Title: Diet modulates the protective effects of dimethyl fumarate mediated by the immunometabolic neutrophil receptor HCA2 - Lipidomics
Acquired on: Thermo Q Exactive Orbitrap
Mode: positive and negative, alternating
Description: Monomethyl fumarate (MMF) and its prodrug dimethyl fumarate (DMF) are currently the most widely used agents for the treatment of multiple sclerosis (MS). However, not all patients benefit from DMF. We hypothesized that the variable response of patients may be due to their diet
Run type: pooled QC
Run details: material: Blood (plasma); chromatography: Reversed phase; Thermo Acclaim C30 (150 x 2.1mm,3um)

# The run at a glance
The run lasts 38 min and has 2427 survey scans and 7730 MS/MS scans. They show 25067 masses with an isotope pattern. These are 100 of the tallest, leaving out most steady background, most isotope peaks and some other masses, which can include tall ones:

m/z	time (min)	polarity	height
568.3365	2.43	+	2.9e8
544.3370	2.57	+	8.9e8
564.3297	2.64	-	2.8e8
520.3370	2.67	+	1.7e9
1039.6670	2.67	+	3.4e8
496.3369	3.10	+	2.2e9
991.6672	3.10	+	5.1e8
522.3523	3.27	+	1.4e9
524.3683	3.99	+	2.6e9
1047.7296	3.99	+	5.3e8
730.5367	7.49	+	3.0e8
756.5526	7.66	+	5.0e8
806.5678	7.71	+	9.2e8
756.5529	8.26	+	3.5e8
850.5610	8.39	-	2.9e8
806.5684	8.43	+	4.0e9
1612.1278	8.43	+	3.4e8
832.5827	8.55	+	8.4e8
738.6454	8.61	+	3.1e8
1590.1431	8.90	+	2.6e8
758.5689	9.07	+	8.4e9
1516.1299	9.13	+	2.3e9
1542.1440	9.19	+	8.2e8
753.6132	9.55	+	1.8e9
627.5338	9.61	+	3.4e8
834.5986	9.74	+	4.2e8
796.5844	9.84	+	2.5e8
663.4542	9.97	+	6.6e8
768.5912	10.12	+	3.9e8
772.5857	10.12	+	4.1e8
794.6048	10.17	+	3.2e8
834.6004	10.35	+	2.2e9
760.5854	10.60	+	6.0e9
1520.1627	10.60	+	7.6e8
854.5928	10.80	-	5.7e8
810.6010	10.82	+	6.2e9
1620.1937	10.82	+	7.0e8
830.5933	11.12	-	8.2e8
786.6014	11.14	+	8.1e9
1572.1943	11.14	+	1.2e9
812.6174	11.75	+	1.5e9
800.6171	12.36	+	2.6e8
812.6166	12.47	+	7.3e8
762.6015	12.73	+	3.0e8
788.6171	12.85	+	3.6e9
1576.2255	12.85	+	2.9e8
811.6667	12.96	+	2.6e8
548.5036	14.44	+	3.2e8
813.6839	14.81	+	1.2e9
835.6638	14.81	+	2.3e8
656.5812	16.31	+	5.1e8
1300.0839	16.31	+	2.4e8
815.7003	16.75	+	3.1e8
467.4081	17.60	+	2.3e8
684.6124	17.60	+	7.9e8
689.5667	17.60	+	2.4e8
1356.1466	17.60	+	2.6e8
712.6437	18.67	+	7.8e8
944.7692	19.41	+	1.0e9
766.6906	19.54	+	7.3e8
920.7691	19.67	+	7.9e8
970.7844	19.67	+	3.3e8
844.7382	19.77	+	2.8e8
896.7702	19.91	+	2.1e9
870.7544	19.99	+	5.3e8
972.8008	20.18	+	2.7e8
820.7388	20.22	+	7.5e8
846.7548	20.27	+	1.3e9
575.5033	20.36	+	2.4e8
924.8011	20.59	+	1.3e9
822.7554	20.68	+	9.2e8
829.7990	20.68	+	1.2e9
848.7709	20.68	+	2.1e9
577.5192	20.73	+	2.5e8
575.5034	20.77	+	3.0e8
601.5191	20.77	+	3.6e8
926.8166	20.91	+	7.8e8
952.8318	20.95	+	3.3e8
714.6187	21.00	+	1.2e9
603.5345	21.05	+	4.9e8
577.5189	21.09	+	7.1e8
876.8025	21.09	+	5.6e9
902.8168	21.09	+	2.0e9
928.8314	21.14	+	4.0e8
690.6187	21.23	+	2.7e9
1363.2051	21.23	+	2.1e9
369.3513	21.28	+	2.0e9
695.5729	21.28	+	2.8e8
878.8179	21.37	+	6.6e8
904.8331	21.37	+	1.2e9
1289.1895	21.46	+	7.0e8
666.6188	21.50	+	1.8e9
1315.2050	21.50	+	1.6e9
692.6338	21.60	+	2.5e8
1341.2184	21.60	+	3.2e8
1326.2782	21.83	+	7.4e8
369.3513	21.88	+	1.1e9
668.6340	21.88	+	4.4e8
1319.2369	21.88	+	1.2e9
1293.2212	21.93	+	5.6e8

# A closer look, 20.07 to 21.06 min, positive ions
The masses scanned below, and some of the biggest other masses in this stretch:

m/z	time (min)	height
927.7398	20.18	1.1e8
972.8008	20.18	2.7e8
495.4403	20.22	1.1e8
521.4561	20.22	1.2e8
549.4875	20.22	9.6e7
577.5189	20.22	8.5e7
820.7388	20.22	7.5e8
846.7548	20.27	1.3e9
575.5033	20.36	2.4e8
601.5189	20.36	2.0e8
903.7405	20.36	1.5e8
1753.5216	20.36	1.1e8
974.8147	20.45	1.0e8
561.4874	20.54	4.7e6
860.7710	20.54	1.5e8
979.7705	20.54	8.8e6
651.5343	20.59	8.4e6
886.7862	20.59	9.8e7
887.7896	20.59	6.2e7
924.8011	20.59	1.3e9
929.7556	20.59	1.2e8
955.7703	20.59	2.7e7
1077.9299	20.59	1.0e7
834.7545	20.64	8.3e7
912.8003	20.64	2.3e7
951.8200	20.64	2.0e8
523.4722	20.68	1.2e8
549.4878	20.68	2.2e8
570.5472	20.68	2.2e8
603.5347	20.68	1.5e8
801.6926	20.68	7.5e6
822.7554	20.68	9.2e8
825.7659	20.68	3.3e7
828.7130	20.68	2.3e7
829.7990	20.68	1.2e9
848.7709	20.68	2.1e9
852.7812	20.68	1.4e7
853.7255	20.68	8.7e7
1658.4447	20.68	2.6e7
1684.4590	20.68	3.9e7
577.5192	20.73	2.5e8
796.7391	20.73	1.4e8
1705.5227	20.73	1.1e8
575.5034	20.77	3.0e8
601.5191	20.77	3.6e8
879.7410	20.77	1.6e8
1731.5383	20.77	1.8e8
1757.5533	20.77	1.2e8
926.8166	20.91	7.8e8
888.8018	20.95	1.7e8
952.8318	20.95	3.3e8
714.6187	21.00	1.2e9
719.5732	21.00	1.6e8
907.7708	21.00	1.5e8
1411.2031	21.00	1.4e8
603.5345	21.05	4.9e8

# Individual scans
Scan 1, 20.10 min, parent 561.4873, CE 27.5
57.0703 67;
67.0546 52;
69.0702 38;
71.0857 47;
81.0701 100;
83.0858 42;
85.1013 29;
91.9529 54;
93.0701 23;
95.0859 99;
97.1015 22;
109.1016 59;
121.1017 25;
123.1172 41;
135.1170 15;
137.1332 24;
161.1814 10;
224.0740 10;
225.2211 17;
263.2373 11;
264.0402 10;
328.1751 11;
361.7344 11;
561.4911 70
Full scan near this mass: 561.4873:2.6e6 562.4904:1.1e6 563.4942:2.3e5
The ion is C36H65O4+.
Peaks:
- 57.0703 C4H9+
- 67.0546 C5H7+
- 69.0702 C5H9+
- 71.0857 C5H11+
- 81.0701 C6H9+
- 83.0858 C6H11+
- 85.1013 C6H13+
- 93.0701 C7H9+
- 95.0859 C7H11+
- 97.1015 C7H13+
- 109.1016 C8H13+
- 121.1017 C9H13+
- 123.1172 C9H15+
- 135.1170 C10H15+
- 137.1332 C10H17+
- 225.2211 C15H29O+
- 263.2373 C18H31O+
- 561.4911 precursor
Structure candidates for C36H66O5 [M+H-H2O]+, most likely first:
- CCCCCCC(O)CC=CCCCCCCCC(=O)OC(=O)CCCCCCCC=CCC(O)CCCCCC: 4%
- CCCCCC=CCC(CCCCCCCCC(=O)O)OC(CC=CCCCCC)CCCCCCCCC(=O)O: 4%
- CCCCCCC(CC=CCCCCCCCC(=O)O)OC(CC=CCCCCCCCC(=O)O)CCCCCC: 4%
- CCCCCCC(O)CC=CCCCCCCCC(=O)OC(CC=CCCCCCCCC(=O)O)CCCCCC: 3%
- not listed: 85%

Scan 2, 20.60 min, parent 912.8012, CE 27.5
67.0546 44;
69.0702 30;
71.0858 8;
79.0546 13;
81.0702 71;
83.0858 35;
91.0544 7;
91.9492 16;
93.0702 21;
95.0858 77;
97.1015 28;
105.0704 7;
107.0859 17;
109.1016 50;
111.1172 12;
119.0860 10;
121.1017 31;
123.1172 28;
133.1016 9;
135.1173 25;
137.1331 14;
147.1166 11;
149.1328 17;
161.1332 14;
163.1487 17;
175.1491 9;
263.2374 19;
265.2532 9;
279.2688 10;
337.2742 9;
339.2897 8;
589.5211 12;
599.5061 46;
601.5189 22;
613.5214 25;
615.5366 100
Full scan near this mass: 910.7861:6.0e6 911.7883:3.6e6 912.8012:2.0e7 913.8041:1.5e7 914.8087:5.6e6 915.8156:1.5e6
Level 3: TG 55:5 | C58H102O6 | [M+NH4]+.
Peaks:
- 67.0546 C5H7+
- 69.0702 C5H9+
- 71.0858 C5H11+
- 79.0546 C6H7+
- 81.0702 C6H9+
- 83.0858 C6H11+
- 91.0544 C7H7+
- 93.0702 C7H9+
- 95.0858 C7H11+
- 97.1015 C7H13+
- 105.0704 C8H9+
- 107.0859 C8H11+
- 109.1016 C8H13+
- 111.1172 C8H15+
- 119.0860 C9H11+
- 121.1017 C9H13+
- 123.1172 C9H15+
- 133.1016 C10H13+
- 135.1173 C10H15+
- 137.1331 C10H17+
- 147.1166 C11H15+
- 149.1328 C11H17+
- 161.1332 C12H17+
- 163.1487 C12H19+
- 175.1491 C13H19+
- 263.2374 C18H31O+
- 265.2532 C18H33O+
- 279.2688 C19H35O+
- 337.2742 C21H37O3+
- 339.2897 C21H39O3+
- 589.5211 C38H69O4+
- 599.5061 C39H67O4+
- 601.5189 C39H69O4+
- 613.5214 C40H69O4+
- 615.5366 C40H71O4+

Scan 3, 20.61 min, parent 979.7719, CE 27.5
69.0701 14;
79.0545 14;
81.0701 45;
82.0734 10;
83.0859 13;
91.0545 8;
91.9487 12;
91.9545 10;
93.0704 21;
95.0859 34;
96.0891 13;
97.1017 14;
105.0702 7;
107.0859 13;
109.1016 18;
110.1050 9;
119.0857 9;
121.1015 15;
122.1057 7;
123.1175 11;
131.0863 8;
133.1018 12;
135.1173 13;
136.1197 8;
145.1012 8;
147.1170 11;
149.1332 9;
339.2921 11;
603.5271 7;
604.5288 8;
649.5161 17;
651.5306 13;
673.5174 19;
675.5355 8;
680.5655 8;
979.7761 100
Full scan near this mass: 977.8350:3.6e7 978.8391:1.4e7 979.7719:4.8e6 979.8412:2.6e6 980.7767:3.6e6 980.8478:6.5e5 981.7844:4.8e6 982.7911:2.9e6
Best ion formula, uncertain: C63H104NaO6+.
Peaks:
- 69.0701 C5H9+
- 79.0545 C6H7+
- 81.0701 C6H9+
- 83.0859 C6H11+
- 91.0545 C7H7+
- 93.0704 C7H9+
- 95.0859 C7H11+
- 97.1017 C7H13+
- 105.0702 C8H9+
- 107.0859 C8H11+
- 109.1016 C8H13+
- 119.0857 C9H11+
- 121.1015 C9H13+
- 123.1175 C9H15+
- 131.0863 C10H11+
- 133.1018 C10H13+
- 135.1173 C10H15+
- 145.1012 C11H13+
- 147.1170 C11H15+
- 149.1332 C11H17+
- 339.2921 C21H39O3+
- 651.5306 C41H72NaO4+
- 979.7761 precursor

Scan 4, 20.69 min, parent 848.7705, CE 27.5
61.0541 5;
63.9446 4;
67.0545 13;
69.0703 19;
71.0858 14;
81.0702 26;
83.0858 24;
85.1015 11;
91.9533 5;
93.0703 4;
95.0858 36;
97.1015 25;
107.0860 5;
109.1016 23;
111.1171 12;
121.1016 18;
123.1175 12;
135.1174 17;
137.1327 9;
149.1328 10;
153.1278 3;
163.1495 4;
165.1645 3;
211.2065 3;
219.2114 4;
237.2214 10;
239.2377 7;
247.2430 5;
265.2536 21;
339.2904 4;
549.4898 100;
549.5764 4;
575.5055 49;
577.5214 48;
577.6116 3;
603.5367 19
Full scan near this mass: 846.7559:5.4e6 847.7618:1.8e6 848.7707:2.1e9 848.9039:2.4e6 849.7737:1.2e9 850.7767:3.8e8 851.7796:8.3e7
Level 3: TG 50:2 | C53H98O6 | [M+NH4]+. Only the total of carbons and double bonds is known.
Peaks:
- 67.0545 C5H7+
- 69.0703 C5H9+
- 71.0858 C5H11+
- 81.0702 C6H9+
- 83.0858 C6H11+
- 85.1015 C6H13+
- 95.0858 C7H11+
- 97.1015 C7H13+
- 107.0860 C8H11+
- 109.1016 C8H13+
- 111.1171 C8H15+
- 121.1016 C9H13+
- 123.1175 C9H15+
- 135.1174 C10H15+
- 137.1327 C10H17+
- 149.1328 C11H17+
- 237.2214 C16H29O+
- 239.2377 C16H31O+
- 247.2430 C18H31+
- 265.2536 C18H33O+
- 549.4898 C35H65O4+
- 575.5055 C37H67O4+
- 577.5214 C37H69O4+
- 603.5367 C39H71O4+

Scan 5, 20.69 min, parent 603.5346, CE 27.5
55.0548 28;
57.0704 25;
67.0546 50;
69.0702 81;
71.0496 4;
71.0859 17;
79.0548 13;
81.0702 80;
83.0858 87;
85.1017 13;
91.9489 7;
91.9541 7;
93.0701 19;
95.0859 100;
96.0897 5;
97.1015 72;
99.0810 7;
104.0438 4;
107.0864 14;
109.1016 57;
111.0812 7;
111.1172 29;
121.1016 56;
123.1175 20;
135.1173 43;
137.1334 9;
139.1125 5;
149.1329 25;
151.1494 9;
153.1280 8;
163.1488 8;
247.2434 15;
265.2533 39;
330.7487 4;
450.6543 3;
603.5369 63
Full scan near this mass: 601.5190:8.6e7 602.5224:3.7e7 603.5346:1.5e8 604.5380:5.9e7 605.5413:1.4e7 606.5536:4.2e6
Elutes with scan 4, which has this ion among its fragments, so it may be a piece formed before the scan. Going by this scan only: C39H71O4+; most likely C39H72O5 as [M+H-H2O]+. No structure assigned. Likely class: Glycerolipids.
Peaks:
- 55.0548 C4H7+
- 57.0704 C4H9+
- 67.0546 C5H7+
- 69.0702 C5H9+
- 71.0496 C4H7O+
- 71.0859 C5H11+
- 79.0548 C6H7+
- 81.0702 C6H9+
- 83.0858 C6H11+
- 85.1017 C6H13+
- 93.0701 C7H9+
- 95.0859 C7H11+
- 97.1015 C7H13+
- 99.0810 C6H11O+
- 107.0864 C8H11+
- 109.1016 C8H13+
- 111.0812 C7H11O+
- 111.1172 C8H15+
- 121.1016 C9H13+
- 123.1175 C9H15+
- 135.1173 C10H15+
- 137.1334 C10H17+
- 139.1125 C9H15O+
- 149.1329 C11H17+
- 151.1494 C11H19+
- 153.1280 C10H17O+
- 163.1488 C12H19+
- 247.2434 C18H31+
- 265.2533 C18H33O+
- 603.5369 precursor

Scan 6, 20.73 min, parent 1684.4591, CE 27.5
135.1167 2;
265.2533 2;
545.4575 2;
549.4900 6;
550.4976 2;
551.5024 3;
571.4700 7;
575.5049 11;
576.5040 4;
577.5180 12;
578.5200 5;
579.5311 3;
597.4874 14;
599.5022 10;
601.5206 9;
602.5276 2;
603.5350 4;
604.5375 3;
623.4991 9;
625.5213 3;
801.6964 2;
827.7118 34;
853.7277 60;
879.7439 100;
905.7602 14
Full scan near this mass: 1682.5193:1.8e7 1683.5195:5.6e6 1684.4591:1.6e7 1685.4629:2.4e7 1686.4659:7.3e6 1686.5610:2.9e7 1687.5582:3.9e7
Appears at about the same time as scan 4, and the two masses fit one molecule, C53H98O6, as [M+NH4]+ there and [2M+Na]+ here. That would make the ion C106H196NaO12+.

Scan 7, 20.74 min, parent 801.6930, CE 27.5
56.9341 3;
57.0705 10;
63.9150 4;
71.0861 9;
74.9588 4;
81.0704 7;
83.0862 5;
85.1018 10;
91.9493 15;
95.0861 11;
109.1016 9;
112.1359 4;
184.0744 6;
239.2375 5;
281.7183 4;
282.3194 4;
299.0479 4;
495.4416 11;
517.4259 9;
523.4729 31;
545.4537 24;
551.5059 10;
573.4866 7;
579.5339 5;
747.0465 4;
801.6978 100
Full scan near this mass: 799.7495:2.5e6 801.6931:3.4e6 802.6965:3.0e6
Best ion formula, uncertain: C49H94NaO6+.
Peaks:
- 57.0705 C4H9+
- 71.0861 C5H11+
- 81.0704 C6H9+
- 83.0862 C6H11+
- 85.1018 C6H13+
- 95.0861 C7H11+
- 109.1016 C8H13+
- 239.2375 C16H31O+
- 517.4259 C31H58NaO4+
- 545.4537 C33H62NaO4+
- 573.4866 C35H66NaO4+
- 801.6978 precursor

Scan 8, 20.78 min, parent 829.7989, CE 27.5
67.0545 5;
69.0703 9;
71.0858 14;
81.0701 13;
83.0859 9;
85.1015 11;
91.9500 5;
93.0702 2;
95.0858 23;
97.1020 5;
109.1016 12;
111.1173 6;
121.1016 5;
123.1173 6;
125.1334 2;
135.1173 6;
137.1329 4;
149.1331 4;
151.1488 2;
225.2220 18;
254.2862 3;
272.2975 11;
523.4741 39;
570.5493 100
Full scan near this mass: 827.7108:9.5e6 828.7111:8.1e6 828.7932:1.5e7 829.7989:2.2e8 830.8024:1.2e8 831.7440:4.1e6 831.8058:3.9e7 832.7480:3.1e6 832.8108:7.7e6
Fragments with one fitting formula: 135.1173 C10H15+, 123.1173 C9H15+, 111.1173 C8H15+, 109.1016 C8H13+, 95.0858 C7H11+, 85.1015 C6H13+, 83.0859 C6H11+, 81.0701 C6H9+, 71.0858 C5H11+, 69.0703 C5H9+, 67.0545 C5H7+. Formula: undetermined. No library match.

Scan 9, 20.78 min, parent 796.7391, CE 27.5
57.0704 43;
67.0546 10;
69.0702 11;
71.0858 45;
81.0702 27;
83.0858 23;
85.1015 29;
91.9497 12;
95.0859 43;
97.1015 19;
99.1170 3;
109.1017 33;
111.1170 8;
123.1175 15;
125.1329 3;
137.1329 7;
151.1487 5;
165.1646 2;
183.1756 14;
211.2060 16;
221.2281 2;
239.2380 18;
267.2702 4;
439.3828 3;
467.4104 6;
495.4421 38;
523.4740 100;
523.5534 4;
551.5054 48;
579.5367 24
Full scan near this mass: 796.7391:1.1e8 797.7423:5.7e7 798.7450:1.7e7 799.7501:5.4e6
Lipid: TG 46:0 (C49H94O6, [M+NH4]+).
Peaks:
- 57.0704 C4H9+
- 67.0546 C5H7+
- 69.0702 C5H9+
- 71.0858 C5H11+
- 81.0702 C6H9+
- 83.0858 C6H11+
- 85.1015 C6H13+
- 95.0859 C7H11+
- 97.1015 C7H13+
- 109.1017 C8H13+
- 111.1170 C8H15+
- 123.1175 C9H15+
- 137.1329 C10H17+
- 151.1487 C11H19+
- 183.1756 C12H23O+
- 211.2060 C14H27O+
- 239.2380 C16H31O+
- 267.2702 C18H35O+
- 467.4104 C29H55O4+
- 495.4421 C31H59O4+
- 523.4740 C33H63O4+
- 551.5054 C35H67O4+
- 579.5367 C37H71O4+

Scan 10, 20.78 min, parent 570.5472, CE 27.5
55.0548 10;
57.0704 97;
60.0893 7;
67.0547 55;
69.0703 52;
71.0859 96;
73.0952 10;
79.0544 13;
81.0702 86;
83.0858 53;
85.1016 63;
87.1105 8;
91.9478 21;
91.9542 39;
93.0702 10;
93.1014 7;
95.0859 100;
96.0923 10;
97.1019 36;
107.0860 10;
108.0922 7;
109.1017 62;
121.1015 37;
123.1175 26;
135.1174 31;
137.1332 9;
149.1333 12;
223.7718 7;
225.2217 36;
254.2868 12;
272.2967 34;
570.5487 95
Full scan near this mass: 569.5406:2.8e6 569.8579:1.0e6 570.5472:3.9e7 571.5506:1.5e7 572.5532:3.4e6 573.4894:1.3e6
Formula candidates: C35H72NO4+, score 0.80. Under C35H72NO4+: peaks explained: 272.2967 C17H38NO+, 254.2868 C17H36N+, 225.2217 C15H29O+, 149.1333 C11H17+, 137.1332 C10H17+, 135.1174 C10H15+, 123.1175 C9H15+, 121.1015 C9H13+, 109.1017 C8H13+, 107.0860 C8H11+, 97.1019 C7H13+, 95.0859 C7H11+, 93.0702 C7H9+, 85.1016 C6H13+, 83.0858 C6H11+, 81.0702 C6H9+, 79.0544 C6H7+, 71.0859 C5H11+, 69.0703 C5H9+, 67.0547 C5H7+, 57.0704 C4H9+, 55.0548 C4H7+. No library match.

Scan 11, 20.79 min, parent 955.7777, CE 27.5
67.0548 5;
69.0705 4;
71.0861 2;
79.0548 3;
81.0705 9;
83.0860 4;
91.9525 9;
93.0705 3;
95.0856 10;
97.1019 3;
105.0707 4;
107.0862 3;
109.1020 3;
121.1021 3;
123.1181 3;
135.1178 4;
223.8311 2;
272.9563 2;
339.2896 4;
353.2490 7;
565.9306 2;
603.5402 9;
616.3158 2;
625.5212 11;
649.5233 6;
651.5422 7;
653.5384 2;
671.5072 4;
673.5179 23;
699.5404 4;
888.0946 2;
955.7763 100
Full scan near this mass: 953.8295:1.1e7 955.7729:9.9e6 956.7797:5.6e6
Best ion formula, uncertain: C61H104NaO6+.
Peaks:
- 67.0548 C5H7+
- 69.0705 C5H9+
- 71.0861 C5H11+
- 79.0548 C6H7+
- 81.0705 C6H9+
- 83.0860 C6H11+
- 93.0705 C7H9+
- 95.0856 C7H11+
- 97.1019 C7H13+
- 105.0707 C8H9+
- 107.0862 C8H11+
- 109.1020 C8H13+
- 121.1021 C9H13+
- 123.1181 C9H15+
- 135.1178 C10H15+
- 603.5402 C39H71O4+
- 651.5422 C43H71O4+
- 671.5072 C43H68NaO4+
- 955.7763 precursor

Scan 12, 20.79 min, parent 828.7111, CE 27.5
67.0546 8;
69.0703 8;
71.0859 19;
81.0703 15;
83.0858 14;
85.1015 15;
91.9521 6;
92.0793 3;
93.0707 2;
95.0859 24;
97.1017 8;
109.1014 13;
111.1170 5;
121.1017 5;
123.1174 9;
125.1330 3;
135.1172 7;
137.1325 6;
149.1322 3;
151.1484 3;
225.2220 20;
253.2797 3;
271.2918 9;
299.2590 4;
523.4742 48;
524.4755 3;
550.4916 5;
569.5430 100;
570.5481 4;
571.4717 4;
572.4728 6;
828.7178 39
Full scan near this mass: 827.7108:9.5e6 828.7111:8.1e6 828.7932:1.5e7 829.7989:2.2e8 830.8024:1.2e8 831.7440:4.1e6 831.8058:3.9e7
The ion is C51H96NaO6+. What was isolated is the M+1 isotope of that ion. The spectrum may be mixed.

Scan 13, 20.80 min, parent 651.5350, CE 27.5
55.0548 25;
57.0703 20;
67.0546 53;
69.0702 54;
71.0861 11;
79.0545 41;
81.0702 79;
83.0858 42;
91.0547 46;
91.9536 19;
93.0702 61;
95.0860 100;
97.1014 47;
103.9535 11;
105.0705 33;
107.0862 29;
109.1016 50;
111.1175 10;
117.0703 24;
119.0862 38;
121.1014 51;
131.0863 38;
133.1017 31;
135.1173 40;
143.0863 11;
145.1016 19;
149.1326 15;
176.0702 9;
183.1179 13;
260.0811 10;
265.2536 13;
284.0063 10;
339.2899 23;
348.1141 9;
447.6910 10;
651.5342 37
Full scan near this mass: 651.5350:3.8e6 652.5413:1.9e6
Best ion formula, uncertain: C43H71O4+.
Peaks:
- 55.0548 C4H7+
- 57.0703 C4H9+
- 67.0546 C5H7+
- 69.0702 C5H9+
- 71.0861 C5H11+
- 79.0545 C6H7+
- 81.0702 C6H9+
- 83.0858 C6H11+
- 91.0547 C7H7+
- 93.0702 C7H9+
- 95.0860 C7H11+
- 97.1014 C7H13+
- 105.0705 C8H9+
- 107.0862 C8H11+
- 109.1016 C8H13+
- 111.1175 C8H15+
- 117.0703 C9H9+
- 119.0862 C9H11+
- 121.1014 C9H13+
- 131.0863 C10H11+
- 133.1017 C10H13+
- 135.1173 C10H15+
- 143.0863 C11H11+
- 145.1016 C11H13+
- 149.1326 C11H17+
- 183.1179 C14H15+
- 265.2536 C18H33O+
- 339.2899 C21H39O3+
- 651.5342 precursor

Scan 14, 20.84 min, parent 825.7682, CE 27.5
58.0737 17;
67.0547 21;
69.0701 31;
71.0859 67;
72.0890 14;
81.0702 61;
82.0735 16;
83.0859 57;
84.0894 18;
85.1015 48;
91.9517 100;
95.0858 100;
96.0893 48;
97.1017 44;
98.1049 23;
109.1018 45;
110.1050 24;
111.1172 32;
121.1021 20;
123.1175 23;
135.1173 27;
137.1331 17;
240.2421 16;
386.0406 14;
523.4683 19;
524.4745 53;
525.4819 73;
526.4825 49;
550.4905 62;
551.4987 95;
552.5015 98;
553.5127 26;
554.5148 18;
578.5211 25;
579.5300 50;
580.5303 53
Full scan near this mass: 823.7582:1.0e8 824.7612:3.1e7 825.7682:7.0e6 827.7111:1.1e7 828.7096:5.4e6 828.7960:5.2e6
Best ion formula, uncertain: C50H101N2O6+. This ion alone may not settle the call.
Peaks:
- 67.0547 C5H7+
- 69.0701 C5H9+
- 71.0859 C5H11+
- 81.0702 C6H9+
- 83.0859 C6H11+
- 85.1015 C6H13+
- 95.0858 C7H11+
- 97.1017 C7H13+
- 109.1018 C8H13+
- 111.1172 C8H15+
- 121.1021 C9H13+
- 123.1175 C9H15+
- 135.1173 C10H15+
- 137.1331 C10H17+
- 526.4825 C32H64NO4+
- 552.5015 C34H66NO4+
- 554.5148 C34H68NO4+
- 580.5303 C36H70NO4+

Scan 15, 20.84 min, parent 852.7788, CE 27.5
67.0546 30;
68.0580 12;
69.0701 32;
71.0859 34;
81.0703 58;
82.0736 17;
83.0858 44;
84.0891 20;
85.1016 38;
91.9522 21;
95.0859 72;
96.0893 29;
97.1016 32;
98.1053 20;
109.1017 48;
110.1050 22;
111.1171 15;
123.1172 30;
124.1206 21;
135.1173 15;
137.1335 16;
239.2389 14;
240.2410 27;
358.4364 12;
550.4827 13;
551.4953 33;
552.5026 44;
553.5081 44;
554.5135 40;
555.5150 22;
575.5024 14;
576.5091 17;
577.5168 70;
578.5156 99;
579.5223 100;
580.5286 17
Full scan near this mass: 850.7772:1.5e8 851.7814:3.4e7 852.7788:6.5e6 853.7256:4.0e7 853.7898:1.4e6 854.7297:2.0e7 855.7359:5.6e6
Fragments with one fitting formula: 137.1335 C10H17+, 135.1173 C10H15+, 123.1172 C9H15+, 111.1171 C8H15+, 109.1017 C8H13+, 97.1016 C7H13+, 95.0859 C7H11+, 85.1016 C6H13+, 83.0858 C6H11+, 81.0703 C6H9+, 71.0859 C5H11+, 69.0701 C5H9+, 67.0546 C5H7+. Formula: undetermined. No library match.

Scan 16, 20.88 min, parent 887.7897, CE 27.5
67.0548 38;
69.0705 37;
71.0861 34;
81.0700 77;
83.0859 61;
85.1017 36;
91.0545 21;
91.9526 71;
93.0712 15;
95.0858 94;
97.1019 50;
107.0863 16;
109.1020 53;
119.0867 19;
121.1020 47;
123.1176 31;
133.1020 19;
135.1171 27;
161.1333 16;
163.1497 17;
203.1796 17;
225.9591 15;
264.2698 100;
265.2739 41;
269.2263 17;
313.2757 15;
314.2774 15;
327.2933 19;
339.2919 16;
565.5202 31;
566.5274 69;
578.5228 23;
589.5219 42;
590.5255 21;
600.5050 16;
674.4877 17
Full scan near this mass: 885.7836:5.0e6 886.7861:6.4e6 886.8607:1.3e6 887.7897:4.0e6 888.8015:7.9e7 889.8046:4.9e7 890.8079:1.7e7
The ion is C56H104NO6+. What was isolated is the M+1 isotope of that ion.

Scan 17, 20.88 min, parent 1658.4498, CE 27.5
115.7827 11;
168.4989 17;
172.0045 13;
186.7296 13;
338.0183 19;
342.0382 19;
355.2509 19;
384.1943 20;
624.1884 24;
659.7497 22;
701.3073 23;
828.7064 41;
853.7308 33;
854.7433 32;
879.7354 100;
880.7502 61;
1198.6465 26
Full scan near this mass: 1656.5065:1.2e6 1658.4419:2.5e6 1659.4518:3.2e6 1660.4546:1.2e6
Best ion formula, uncertain: C106H193O12+. This ion alone may not settle the call. Much of the strong signal is not assigned to this ion.

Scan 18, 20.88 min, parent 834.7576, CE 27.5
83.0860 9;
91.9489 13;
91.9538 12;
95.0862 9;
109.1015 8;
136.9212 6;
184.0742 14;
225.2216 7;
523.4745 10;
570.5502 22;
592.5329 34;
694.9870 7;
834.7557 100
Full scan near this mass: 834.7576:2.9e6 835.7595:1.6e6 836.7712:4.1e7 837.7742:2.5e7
Fragments with one fitting formula: 109.1015 C8H13+, 95.0862 C7H11+, 83.0860 C6H11+. Formula: undetermined. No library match.

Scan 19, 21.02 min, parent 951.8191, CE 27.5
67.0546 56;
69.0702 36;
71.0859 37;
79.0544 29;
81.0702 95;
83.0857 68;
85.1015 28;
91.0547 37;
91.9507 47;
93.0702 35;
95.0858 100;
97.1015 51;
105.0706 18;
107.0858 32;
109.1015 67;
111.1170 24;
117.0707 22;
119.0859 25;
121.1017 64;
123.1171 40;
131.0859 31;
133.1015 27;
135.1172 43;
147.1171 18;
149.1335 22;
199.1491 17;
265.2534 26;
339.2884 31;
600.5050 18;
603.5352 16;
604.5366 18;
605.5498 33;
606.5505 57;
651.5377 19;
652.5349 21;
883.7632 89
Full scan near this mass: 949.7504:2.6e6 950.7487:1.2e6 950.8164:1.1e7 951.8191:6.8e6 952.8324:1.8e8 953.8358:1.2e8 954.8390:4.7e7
Best ion formula, uncertain: C61H108NO6+. What was isolated is the M+1 isotope of that ion.

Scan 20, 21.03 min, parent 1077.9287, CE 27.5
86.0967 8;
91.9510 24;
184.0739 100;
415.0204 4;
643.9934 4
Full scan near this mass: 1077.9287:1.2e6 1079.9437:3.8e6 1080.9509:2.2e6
Best ion formula, uncertain: C65H126N2O7P+.
Peaks:
- 86.0967 C5H12N+
- 184.0739 C5H15NO4P+

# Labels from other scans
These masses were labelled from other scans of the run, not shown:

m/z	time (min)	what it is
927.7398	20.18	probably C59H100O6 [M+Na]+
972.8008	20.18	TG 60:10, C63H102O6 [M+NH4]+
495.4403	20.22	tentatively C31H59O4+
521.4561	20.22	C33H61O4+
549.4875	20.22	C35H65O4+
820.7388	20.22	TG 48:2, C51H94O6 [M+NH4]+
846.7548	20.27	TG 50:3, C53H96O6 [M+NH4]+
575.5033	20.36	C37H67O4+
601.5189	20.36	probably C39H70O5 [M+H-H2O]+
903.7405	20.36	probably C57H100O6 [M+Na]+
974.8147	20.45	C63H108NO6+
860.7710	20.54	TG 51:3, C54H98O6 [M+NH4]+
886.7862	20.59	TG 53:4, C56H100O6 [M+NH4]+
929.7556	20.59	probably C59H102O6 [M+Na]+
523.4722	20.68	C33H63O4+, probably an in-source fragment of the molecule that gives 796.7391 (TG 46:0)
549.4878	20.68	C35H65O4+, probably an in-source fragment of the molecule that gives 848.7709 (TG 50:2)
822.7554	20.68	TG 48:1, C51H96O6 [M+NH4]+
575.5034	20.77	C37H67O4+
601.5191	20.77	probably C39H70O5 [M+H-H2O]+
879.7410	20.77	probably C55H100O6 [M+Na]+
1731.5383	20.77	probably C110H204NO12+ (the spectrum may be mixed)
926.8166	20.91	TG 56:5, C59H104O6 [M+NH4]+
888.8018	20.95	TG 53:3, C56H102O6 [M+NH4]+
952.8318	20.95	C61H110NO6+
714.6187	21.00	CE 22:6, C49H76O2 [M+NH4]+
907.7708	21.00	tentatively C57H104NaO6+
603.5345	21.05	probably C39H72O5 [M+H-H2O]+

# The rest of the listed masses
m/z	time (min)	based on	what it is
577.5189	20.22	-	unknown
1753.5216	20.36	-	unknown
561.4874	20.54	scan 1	C36H65O4+
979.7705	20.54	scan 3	tentatively C63H104NaO6+
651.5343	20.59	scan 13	tentatively C43H71O4+
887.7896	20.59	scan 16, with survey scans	probably an isotope peak of 886.7862
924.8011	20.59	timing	probably [M+NH4]+ of the molecule that gives 929.7556 (C59H102O6)
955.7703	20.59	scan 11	tentatively C61H104NaO6+
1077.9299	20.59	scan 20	tentatively C65H126N2O7P+
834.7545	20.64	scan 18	unknown
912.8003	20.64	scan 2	TG 55:5, C58H102O6 [M+NH4]+
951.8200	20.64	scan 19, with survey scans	probably an isotope peak of 950.8158
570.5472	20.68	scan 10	unknown
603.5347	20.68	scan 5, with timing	C39H71O4+, probably an in-source fragment of the molecule that gives 848.7709 (TG 50:2)
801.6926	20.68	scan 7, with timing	probably [M+Na]+ of the molecule that gives 796.7391 (TG 46:0)
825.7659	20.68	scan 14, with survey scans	probably an isotope peak of 822.7554, and not the ion that its scan alone suggests
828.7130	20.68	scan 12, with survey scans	probably an isotope peak of 827.7106
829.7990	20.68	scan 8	unknown
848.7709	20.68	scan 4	TG 50:2, C53H98O6 [M+NH4]+
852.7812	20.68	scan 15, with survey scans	probably an isotope peak of 848.7709
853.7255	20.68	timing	probably [M+Na]+ of the molecule that gives 848.7709 (TG 50:2)
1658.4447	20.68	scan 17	tentatively C106H193O12+ (the spectrum may be mixed)
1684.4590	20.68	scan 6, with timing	probably [2M+Na]+ of the molecule that gives 848.7709 (TG 50:2)
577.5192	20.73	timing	probably an in-source fragment of the molecule that gives 848.7709 (TG 50:2)
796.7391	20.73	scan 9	TG 46:0, C49H94O6 [M+NH4]+
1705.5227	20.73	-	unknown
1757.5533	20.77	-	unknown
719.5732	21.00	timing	probably [M+Na]+ of the molecule that gives 714.6187 (CE 22:6)
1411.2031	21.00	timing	probably [2M+NH4]+ of the molecule that gives 714.6187 (CE 22:6)

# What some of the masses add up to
- At 20.59 min, 2 masses probably come from one molecule, C59H102O6: 929.7556 [M+Na]+ and 924.8011 [M+NH4]+.
- At 20.68 min, 6 masses probably come from one molecule, TG 50:2 (C53H98O6): 848.7709 [M+NH4]+, 853.7255 [M+Na]+, 1684.4590 [2M+Na]+, 549.4878 fragment, 577.5192 fragment and 603.5347 fragment.
- At 20.73 min, 3 masses probably come from one molecule, TG 46:0 (C49H94O6): 796.7391 [M+NH4]+, 801.6926 [M+Na]+ and 523.4722 fragment.
- At 21.00 min, 3 masses probably come from one molecule, CE 22:6 (C49H76O2): 714.6187 [M+NH4]+, 719.5732 [M+Na]+ and 1411.2031 [2M+NH4]+.